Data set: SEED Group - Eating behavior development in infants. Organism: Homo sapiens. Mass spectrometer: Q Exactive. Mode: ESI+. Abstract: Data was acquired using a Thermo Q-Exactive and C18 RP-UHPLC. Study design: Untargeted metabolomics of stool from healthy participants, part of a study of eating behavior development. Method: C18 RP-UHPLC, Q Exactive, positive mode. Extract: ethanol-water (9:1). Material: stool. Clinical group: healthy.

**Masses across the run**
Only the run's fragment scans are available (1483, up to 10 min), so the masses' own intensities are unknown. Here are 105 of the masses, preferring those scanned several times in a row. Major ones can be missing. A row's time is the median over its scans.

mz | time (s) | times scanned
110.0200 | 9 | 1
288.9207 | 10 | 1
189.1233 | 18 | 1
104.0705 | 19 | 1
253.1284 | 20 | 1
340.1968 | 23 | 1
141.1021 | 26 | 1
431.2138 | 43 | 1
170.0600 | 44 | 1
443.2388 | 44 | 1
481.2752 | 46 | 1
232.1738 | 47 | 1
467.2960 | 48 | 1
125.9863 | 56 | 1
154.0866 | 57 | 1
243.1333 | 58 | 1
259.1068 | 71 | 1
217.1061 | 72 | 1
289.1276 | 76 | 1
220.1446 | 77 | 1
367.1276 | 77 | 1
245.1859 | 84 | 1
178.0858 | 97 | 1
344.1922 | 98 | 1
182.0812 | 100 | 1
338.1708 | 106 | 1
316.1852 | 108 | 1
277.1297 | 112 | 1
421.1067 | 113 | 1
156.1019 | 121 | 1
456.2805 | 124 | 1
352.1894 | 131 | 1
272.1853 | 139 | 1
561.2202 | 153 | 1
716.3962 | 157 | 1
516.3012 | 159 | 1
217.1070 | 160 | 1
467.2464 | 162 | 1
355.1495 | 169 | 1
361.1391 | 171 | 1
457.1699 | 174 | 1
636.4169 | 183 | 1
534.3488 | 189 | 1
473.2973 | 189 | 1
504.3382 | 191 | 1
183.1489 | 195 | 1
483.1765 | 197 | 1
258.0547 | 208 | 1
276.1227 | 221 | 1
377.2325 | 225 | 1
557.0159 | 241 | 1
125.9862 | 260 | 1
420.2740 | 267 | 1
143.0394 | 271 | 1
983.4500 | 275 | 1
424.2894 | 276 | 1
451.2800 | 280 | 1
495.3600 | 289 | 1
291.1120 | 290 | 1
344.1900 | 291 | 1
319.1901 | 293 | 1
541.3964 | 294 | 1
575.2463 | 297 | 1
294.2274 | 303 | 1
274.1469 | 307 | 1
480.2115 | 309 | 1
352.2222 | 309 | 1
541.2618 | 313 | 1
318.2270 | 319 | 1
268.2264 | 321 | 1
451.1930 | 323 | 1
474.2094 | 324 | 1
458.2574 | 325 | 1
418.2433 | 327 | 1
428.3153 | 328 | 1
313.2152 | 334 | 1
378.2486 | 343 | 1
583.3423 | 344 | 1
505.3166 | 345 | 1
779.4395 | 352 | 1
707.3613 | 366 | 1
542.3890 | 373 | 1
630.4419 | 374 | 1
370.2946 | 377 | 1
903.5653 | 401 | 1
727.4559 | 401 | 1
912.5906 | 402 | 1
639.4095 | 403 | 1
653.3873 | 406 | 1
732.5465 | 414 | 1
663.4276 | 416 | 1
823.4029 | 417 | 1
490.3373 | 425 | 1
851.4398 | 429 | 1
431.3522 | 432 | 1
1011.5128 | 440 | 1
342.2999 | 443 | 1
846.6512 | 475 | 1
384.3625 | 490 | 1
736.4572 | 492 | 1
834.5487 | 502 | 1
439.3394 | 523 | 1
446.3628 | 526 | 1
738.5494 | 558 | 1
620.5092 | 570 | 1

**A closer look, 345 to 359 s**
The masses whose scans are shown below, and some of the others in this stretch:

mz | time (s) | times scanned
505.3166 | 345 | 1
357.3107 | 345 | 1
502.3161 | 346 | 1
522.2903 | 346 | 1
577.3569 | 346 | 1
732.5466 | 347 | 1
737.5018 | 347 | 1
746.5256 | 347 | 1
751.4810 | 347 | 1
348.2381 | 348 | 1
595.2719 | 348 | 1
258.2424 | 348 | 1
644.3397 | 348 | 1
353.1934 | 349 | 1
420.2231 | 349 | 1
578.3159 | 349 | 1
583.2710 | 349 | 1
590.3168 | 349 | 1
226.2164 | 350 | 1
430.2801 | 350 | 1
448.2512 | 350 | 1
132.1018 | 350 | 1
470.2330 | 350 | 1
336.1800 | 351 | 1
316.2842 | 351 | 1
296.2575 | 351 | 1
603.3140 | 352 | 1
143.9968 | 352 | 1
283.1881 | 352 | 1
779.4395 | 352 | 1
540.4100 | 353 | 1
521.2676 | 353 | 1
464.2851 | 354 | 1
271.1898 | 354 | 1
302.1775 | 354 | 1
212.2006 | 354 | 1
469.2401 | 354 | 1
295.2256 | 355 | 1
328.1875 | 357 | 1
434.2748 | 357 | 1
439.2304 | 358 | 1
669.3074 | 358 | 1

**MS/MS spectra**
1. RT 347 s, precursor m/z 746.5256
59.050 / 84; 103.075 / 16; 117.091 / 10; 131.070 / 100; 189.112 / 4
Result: Ion C36H76NO14+, likely [M+NH4]+ of C36H72O14; structure open.
Peak formulas, by exact mass:
  189.112 C9H17O4+
  131.070 C6H11O3+
  117.091 C6H13O2+
  103.075 C5H11O2+
  59.050 C3H7O+
Candidates for C36H72O14 [M+NH4]+, with the chance of each:
  CC(O)COC(C)COC(C)COC(C)COC(C)COC(C)COC(C)COC(C)COC(C)COC(C)COC(C)COCCC(=O)O (0.16)
  something else (0.84)

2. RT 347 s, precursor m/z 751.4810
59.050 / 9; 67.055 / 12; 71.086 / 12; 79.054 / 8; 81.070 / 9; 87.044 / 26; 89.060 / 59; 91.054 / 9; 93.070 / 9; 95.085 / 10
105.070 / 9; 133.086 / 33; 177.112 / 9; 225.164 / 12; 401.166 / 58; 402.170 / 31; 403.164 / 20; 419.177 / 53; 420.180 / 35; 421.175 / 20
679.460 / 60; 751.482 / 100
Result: Appears at about the same time as scan 1, and the two masses fit one molecule, C36H72O14, as [M+NH4]+ there and [M+Na]+ here. The ion is then C36H72NaO14+.
Peak formulas, by exact mass:
  751.482 precursor
  419.177 C15H31O13+
  401.166 C15H29O12+
  225.164 C17H21+
  177.112 C8H17O4+
  105.070 C8H9+
  95.085 C7H11+
  93.070 C7H9+
  91.054 C7H7+
  89.060 C4H9O2+
  87.044 C4H7O2+
  81.070 C6H9+
  79.054 C6H7+
  71.086 C5H11+
  67.055 C5H7+
  59.050 C3H7O+

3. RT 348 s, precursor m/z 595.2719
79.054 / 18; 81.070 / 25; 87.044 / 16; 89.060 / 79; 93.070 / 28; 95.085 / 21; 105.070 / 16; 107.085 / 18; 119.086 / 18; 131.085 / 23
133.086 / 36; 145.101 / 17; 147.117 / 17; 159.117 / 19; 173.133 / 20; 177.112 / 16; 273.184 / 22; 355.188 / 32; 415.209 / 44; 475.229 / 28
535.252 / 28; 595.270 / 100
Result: Tentative composition C28H44NaO12+. This ion alone may not settle the call.
Peak formulas, by exact mass:
  595.270 precursor
  535.252 C26H40NaO10+ (loss of C2H4O2)
  475.229 C24H36NaO8+
  415.209 C22H32NaO6+
  355.188 C20H28NaO4+
  177.112 C8H17O4+
  173.133 C13H17+
  159.117 C12H15+
  147.117 C11H15+
  145.101 C11H13+
  131.085 C10H11+
  119.086 C9H11+
  107.085 C8H11+
  105.070 C8H9+
  95.085 C7H11+
  93.070 C7H9+
  89.060 C4H9O2+
  87.044 C4H7O2+
  81.070 C6H9+
  79.054 C6H7+

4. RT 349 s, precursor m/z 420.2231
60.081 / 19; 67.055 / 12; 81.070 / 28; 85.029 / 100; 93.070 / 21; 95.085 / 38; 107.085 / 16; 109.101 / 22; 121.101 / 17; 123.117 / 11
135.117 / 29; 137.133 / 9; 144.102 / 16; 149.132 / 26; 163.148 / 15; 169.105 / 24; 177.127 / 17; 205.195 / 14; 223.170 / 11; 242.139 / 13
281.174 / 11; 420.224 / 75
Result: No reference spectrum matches. Formula candidates: C19H34NO9+ 0.87. Under C19H34NO9+: fragments: 281.174 C16H25O4+, 242.139 C12H20NO4+, 223.170 C14H23O2+, 205.195 C15H25+, 177.127 C12H17O+, 163.148 C12H19+, 149.132 C11H17+, 137.133 C10H17+, 135.117 C10H15+, 123.117 C9H15+, 121.101 C9H13+, 109.101 C8H13+, 107.085 C8H11+, 95.085 C7H11+, 93.070 C7H9+, 85.029 C4H5O2+, 81.070 C6H9+, 67.055 C5H7+.

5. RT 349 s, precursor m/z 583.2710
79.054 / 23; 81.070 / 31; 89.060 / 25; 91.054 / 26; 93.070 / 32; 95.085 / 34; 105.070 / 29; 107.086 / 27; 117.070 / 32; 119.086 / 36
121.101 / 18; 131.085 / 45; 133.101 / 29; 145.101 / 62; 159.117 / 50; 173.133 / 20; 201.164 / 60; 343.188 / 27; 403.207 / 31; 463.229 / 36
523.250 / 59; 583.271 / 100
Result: Ion C27H44NaO12+, likely [M+Na]+ of C27H44O12; structure open. This ion alone may not settle the call.
Peak formulas, by exact mass:
  583.271 precursor
  523.250 C25H40NaO10+ (loss of C2H4O2)
  463.229 C23H36NaO8+
  343.188 C19H28NaO4+
  201.164 C15H21+
  173.133 C13H17+
  159.117 C12H15+
  145.101 C11H13+
  131.085 C10H11+
  121.101 C9H13+
  119.086 C9H11+
  117.070 C9H9+
  107.086 C8H11+
  105.070 C8H9+
  95.085 C7H11+
  93.070 C7H9+
  91.054 C7H7+
  89.060 C4H9O2+
  81.070 C6H9+
  79.054 C6H7+

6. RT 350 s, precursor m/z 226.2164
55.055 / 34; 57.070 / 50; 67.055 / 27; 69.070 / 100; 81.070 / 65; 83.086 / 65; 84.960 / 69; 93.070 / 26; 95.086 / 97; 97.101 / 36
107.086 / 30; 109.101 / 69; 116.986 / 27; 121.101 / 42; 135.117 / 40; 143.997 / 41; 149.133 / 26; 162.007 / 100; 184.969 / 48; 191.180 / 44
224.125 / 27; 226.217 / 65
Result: Ion C14H28NO+, likely [M+H]+ of C14H27NO; structure open.
Peak formulas, by exact mass:
  226.217 precursor
  191.180 C14H23+ (loss of H2O + NH3)
  149.133 C11H17+
  121.101 C9H13+
  109.101 C8H13+
  107.086 C8H11+
  97.101 C7H13+
  95.086 C7H11+
  93.070 C7H9+
  83.086 C6H11+
  81.070 C6H9+
  69.070 C5H9+
  67.055 C5H7+
  57.070 C4H9+
  55.055 C4H7+

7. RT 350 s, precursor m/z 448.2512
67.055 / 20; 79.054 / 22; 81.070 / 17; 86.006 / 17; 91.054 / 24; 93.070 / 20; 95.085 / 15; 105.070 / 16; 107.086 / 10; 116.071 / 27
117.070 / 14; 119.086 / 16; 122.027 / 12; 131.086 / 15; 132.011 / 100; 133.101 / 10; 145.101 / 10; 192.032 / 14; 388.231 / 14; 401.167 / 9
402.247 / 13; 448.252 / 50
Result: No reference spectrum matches. Formula candidates: C25H38NO4S+ 0.90. If right, neutral C25H37NO4S, [M+H]+. Under C25H38NO4S+: peaks explained: 402.247 C24H36NO2S+, 388.231 C23H34NO2S+, 192.032 C6H10NO4S+, 145.101 C11H13+, 132.011 C4H6NO2S+, 131.086 C10H11+, 122.027 C3H8NO2S+, 119.086 C9H11+, 117.070 C9H9+, 116.071 C5H10NO2+, 107.086 C8H11+, 105.070 C8H9+, 95.085 C7H11+, 93.070 C7H9+, 91.054 C7H7+, 86.006 C3H4NS+, 81.070 C6H9+, 79.054 C6H7+, 67.055 C5H7+. Neutral losses: CH2O2 to 402.247, C2H4O2 to 388.231.

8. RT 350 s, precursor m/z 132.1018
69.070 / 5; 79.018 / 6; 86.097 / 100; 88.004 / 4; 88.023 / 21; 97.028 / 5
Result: [M+H]+ of C6H13NO2; a weak lead is Leucine, CC(C)CC(N)C(=O)O or something close to it.
Peak formulas, by exact mass:
  86.097 C5H12N+ (loss of CH2O2)
  69.070 C5H9+ (loss of CH5NO2)

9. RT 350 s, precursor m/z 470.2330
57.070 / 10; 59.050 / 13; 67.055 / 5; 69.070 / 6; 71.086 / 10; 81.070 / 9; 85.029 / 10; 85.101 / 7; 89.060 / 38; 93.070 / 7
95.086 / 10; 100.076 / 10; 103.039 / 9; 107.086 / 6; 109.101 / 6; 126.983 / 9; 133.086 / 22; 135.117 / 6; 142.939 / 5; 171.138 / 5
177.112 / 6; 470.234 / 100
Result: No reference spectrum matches. No formula scored well. Small ions: 135.117 C10H15+, 109.101 C8H13+, 107.086 C8H11+, 103.039 C4H7O3+, 95.086 C7H11+, 93.070 C7H9+, 89.060 C4H9O2+, 85.101 C6H13+, 85.029 C4H5O2+, 81.070 C6H9+, 71.086 C5H11+, 69.070 C5H9+, 67.055 C5H7+, 59.050 C3H7O+, 57.070 C4H9+. Possible markers: 89.060 (polyethylene glycol unit).

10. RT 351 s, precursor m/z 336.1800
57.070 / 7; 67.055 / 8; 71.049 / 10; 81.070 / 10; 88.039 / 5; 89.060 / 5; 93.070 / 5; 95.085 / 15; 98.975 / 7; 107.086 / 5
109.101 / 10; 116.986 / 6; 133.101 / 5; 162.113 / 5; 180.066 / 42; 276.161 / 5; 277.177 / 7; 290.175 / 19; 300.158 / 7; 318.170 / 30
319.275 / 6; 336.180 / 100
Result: Composition C18H26NO5+; not identified further.
Peak formulas, by exact mass:
  336.180 precursor
  318.170 C18H24NO4+ (loss of H2O)
  290.175 C17H24NO3+ (loss of CH2O2)
  276.161 C16H22NO3+ (loss of C2H4O2)
  180.066 C9H10NO3+
  162.113 C7H16NO3+
  109.101 C8H13+
  107.086 C8H11+
  95.085 C7H11+
  93.070 C7H9+
  88.039 C3H6NO2+
  81.070 C6H9+
  71.049 C4H7O+
  67.055 C5H7+
  57.070 C4H9+

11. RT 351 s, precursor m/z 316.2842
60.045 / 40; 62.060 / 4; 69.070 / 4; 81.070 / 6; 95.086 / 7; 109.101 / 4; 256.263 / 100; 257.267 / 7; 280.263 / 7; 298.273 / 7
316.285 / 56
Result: Ion C18H38NO3+, likely [M+H]+ of C18H37NO3; structure open.
Peak formulas, by exact mass:
  316.285 precursor
  298.273 C18H36NO2+ (loss of H2O)
  280.263 C18H34NO+ (loss of 2 H2O)
  256.263 C16H34NO+ (loss of C2H4O2)
  109.101 C8H13+
  95.086 C7H11+
  81.070 C6H9+
  69.070 C5H9+
  62.060 C2H8NO+
  60.045 C2H6NO+

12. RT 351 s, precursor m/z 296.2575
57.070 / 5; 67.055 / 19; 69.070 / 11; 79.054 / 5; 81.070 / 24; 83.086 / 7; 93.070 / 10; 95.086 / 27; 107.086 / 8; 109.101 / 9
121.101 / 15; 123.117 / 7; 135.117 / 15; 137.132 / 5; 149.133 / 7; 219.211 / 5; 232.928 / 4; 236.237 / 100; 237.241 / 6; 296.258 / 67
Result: Likely the lipid Cer 18:1;O2 (C18H35NO3, [M+H-H2O]+).
Peak formulas, by exact mass:
  296.258 precursor
  236.237 C16H30N+ (loss of C2H4O2)
  219.211 C16H27+ (loss of C2H7NO2)
  149.133 C11H17+
  137.132 C10H17+
  135.117 C10H15+
  123.117 C9H15+
  121.101 C9H13+
  109.101 C8H13+
  107.086 C8H11+
  95.086 C7H11+
  93.070 C7H9+
  83.086 C6H11+
  81.070 C6H9+
  79.054 C6H7+
  69.070 C5H9+
  67.055 C5H7+
  57.070 C4H9+

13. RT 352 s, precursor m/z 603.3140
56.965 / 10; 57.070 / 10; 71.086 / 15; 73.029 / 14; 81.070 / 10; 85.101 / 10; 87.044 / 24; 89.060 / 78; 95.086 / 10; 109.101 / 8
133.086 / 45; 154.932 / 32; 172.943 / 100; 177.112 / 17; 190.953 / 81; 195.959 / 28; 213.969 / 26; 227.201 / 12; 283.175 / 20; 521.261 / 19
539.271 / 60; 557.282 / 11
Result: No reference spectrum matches. No formula scored well. Small ions: 109.101 C8H13+, 95.086 C7H11+, 89.060 C4H9O2+, 87.044 C4H7O2+, 85.101 C6H13+, 81.070 C6H9+, 73.029 C3H5O2+, 71.086 C5H11+, 57.070 C4H9+. Possible markers: 89.060 (polyethylene glycol unit).

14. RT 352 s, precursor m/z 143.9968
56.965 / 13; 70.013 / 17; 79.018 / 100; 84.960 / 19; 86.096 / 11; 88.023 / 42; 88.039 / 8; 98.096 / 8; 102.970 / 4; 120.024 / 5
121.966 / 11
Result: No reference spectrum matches. No formula scored well. Small ions: 79.018 C5H3O+.

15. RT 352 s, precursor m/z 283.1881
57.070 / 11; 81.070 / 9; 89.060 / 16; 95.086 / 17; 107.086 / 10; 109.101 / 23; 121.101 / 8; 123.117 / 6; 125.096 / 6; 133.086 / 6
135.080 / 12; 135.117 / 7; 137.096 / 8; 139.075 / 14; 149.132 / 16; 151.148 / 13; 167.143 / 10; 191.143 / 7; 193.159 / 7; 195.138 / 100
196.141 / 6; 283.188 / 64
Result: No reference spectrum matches. No formula scored well. Small ions: 89.060 C4H9O2+, 81.070 C6H9+, 57.070 C4H9+. Possible markers: 89.060 (polyethylene glycol unit).

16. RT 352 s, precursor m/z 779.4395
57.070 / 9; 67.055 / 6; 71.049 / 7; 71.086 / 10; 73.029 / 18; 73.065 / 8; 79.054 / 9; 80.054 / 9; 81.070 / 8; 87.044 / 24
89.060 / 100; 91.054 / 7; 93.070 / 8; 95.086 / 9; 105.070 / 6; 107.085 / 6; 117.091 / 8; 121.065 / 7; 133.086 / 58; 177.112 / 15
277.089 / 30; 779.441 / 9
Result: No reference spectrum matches. No formula scored well. Small ions: 107.085 C8H11+, 105.070 C8H9+, 95.086 C7H11+, 93.070 C7H9+, 91.054 C7H7+, 89.060 C4H9O2+, 87.044 C4H7O2+, 81.070 C6H9+, 79.054 C6H7+, 73.065 C4H9O+, 73.029 C3H5O2+, 71.086 C5H11+, 71.049 C4H7O+, 67.055 C5H7+, 57.070 C4H9+. Possible markers: 89.060 (polyethylene glycol unit).

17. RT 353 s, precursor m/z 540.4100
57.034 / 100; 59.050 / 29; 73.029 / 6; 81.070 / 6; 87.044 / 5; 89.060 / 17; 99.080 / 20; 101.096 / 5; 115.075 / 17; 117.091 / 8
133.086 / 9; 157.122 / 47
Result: Ion C27H58NO9+, likely [M+NH4]+ of C27H54O9; structure open.
Peak formulas, by exact mass:
  157.122 C9H17O2+
  117.091 C6H13O2+
  115.075 C6H11O2+
  101.096 C6H13O+
  99.080 C6H11O+
  89.060 C4H9O2+
  87.044 C4H7O2+
  81.070 C6H9+
  73.029 C3H5O2+
  59.050 C3H7O+
  57.034 C3H5O+
Candidates for C27H54O9 [M+NH4]+, with the chance of each:
  C=CCOCC(C)OCC(C)OCC(C)OCC(C)OCC(C)OCC(C)OCC(C)OCC(C)O (in silico) (0.09)
  C=CCOC(C)COC(C)COC(C)COC(C)COC(C)COC(C)COC(C)COC(C)CO (in silico) (0.06)
  CCC(C)(C)C(=O)OCCCOCCCOCCCOCCCOCCCOCCCOCCCO (0.04)
  something else (0.81)

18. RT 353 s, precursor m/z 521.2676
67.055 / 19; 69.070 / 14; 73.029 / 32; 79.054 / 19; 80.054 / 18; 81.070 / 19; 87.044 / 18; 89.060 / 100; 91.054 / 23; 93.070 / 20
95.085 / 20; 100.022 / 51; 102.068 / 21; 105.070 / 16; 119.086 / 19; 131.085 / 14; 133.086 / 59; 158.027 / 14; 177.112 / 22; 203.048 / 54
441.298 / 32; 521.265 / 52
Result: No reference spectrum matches. Formula candidates: C27H41N2O6S+ 0.21. Small ions: 131.085 C10H11+, 119.086 C9H11+, 105.070 C8H9+, 95.085 C7H11+, 93.070 C7H9+, 91.054 C7H7+, 89.060 C4H9O2+, 87.044 C4H7O2+, 81.070 C6H9+, 79.054 C6H7+, 73.029 C3H5O2+, 69.070 C5H9+, 67.055 C5H7+. Possible markers: 91.054 (benzyl or tropylium), 89.060 (polyethylene glycol unit).

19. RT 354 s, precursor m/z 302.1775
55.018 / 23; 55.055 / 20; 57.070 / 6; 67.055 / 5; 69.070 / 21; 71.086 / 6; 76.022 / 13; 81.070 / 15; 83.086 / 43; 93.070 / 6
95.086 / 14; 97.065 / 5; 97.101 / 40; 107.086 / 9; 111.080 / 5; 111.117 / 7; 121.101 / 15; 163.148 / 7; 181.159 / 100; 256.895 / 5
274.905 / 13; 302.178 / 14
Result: Ion C15H28NO3S+, likely [M+H]+ of C15H27NO3S; structure open.
Peak formulas, by exact mass:
  302.178 precursor
  181.159 C12H21O+
  163.148 C12H19+
  121.101 C9H13+
  111.117 C8H15+
  111.080 C7H11O+
  107.086 C8H11+
  97.101 C7H13+
  97.065 C6H9O+
  95.086 C7H11+
  93.070 C7H9+
  83.086 C6H11+
  81.070 C6H9+
  76.022 C2H6NS+
  71.086 C5H11+
  69.070 C5H9+
  67.055 C5H7+
  57.070 C4H9+
  55.055 C4H7+
  55.018 C3H3O+

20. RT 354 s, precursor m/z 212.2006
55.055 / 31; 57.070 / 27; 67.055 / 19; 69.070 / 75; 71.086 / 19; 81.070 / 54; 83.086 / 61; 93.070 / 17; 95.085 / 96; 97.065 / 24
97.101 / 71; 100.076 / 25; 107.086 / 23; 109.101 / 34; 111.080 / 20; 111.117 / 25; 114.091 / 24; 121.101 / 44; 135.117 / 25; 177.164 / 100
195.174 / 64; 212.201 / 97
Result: Composition C13H26NO+; not identified further.
Peak formulas, by exact mass:
  212.201 precursor
  195.174 C13H23O+ (loss of NH3)
  177.164 C13H21+ (loss of H2O + NH3)
  135.117 C10H15+
  114.091 C6H12NO+ (loss of C7H14)
  111.117 C8H15+
  111.080 C7H11O+
  109.101 C8H13+
  107.086 C8H11+
  100.076 C5H10NO+
  97.101 C7H13+
  97.065 C6H9O+
  95.085 C7H11+
  93.070 C7H9+
  83.086 C6H11+
  81.070 C6H9+
  71.086 C5H11+
  69.070 C5H9+
  67.055 C5H7+
  57.070 C4H9+
  55.055 C4H7+

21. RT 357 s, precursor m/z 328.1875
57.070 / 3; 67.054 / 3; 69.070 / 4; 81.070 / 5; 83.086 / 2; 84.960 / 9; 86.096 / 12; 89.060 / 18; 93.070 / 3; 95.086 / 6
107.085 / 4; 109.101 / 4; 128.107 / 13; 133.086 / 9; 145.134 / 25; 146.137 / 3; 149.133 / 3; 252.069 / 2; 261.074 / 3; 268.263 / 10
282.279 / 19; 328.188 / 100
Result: Tentative composition C18H27NNaO3+. This ion alone may not settle the call.
Peak formulas, by exact mass:
  328.188 precursor
  149.133 C11H17+
  128.107 C7H14NO+
  109.101 C8H13+
  107.085 C8H11+
  95.086 C7H11+
  93.070 C7H9+
  86.096 C5H12N+
  83.086 C6H11+
  81.070 C6H9+
  69.070 C5H9+
  67.054 C5H7+
  57.070 C4H9+

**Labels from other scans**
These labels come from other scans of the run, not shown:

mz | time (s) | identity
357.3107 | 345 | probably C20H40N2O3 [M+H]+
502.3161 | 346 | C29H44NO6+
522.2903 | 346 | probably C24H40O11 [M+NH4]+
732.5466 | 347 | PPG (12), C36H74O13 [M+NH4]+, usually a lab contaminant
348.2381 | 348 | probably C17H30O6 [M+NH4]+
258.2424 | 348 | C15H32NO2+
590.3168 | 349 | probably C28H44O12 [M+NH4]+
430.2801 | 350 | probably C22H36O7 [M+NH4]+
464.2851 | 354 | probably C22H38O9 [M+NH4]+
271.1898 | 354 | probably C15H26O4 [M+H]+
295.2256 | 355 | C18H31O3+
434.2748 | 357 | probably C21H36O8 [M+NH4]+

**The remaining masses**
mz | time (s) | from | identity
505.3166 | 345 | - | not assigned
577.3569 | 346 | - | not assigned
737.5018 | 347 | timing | probably [M+Na]+ of the molecule that gives 732.5466 (PPG (12)), usually a lab contaminant
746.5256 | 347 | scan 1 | probably C36H72O14 [M+NH4]+
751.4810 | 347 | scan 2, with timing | probably [M+Na]+ of the molecule that gives 746.5256 (C36H72O14)
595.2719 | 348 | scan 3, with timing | probably [M+Na]+ of the molecule that gives 590.3168 (C28H44O12)
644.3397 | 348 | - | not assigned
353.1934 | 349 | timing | probably [M+Na]+ of the molecule that gives 348.2381 (C17H30O6)
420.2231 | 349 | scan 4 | not assigned
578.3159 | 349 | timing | probably [M+NH4]+ of the molecule that gives 583.2710 (C27H44O12)
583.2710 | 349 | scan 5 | probably C27H44O12 [M+Na]+
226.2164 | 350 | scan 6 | probably C14H27NO [M+H]+
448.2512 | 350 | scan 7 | not assigned
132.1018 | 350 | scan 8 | tentatively Leucine or an isomer, C6H13NO2 [M+H]+
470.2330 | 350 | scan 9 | not assigned
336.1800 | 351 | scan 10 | C18H26NO5+
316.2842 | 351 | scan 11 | probably C18H37NO3 [M+H]+
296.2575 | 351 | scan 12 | likely Cer 18:1;O2, C18H35NO3 [M+H-H2O]+
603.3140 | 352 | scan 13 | not assigned
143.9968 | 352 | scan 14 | not assigned
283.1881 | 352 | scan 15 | not assigned
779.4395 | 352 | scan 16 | not assigned
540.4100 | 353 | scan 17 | probably C27H54O9 [M+NH4]+
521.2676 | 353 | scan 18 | not assigned
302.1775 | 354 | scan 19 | probably C15H27NO3S [M+H]+
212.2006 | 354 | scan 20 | C13H26NO+
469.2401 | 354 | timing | probably [M+Na]+ of the molecule that gives 464.2851 (C22H38O9)
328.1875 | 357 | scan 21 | tentatively C18H27NNaO3+
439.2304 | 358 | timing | probably [M+Na]+ of the molecule that gives 434.2748 (C21H36O8)
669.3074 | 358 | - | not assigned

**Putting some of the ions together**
- At 347 s, 2 masses probably come from one molecule, PPG (12) (C36H74O13), usually a lab contaminant: 732.5466 [M+NH4]+ and 737.5018 [M+Na]+.
- At 347 s, 2 masses probably come from one molecule, C36H72O14: 746.5256 [M+NH4]+ and 751.4810 [M+Na]+.
- At 348 s, 2 masses probably come from one molecule, C17H30O6: 348.2381 [M+NH4]+ and 353.1934 [M+Na]+.
- At 349 s, 2 masses probably come from one molecule, C27H44O12: 583.2710 [M+Na]+ and 578.3159 [M+NH4]+.
- At 349 s, 2 masses probably come from one molecule, C28H44O12: 590.3168 [M+NH4]+ and 595.2719 [M+Na]+.
- At 354 s, 2 masses probably come from one molecule, C22H38O9: 464.2851 [M+NH4]+ and 469.2401 [M+Na]+.
- At 357 s, 2 masses probably come from one molecule, C21H36O8: 434.2748 [M+NH4]+ and 439.2304 [M+Na]+.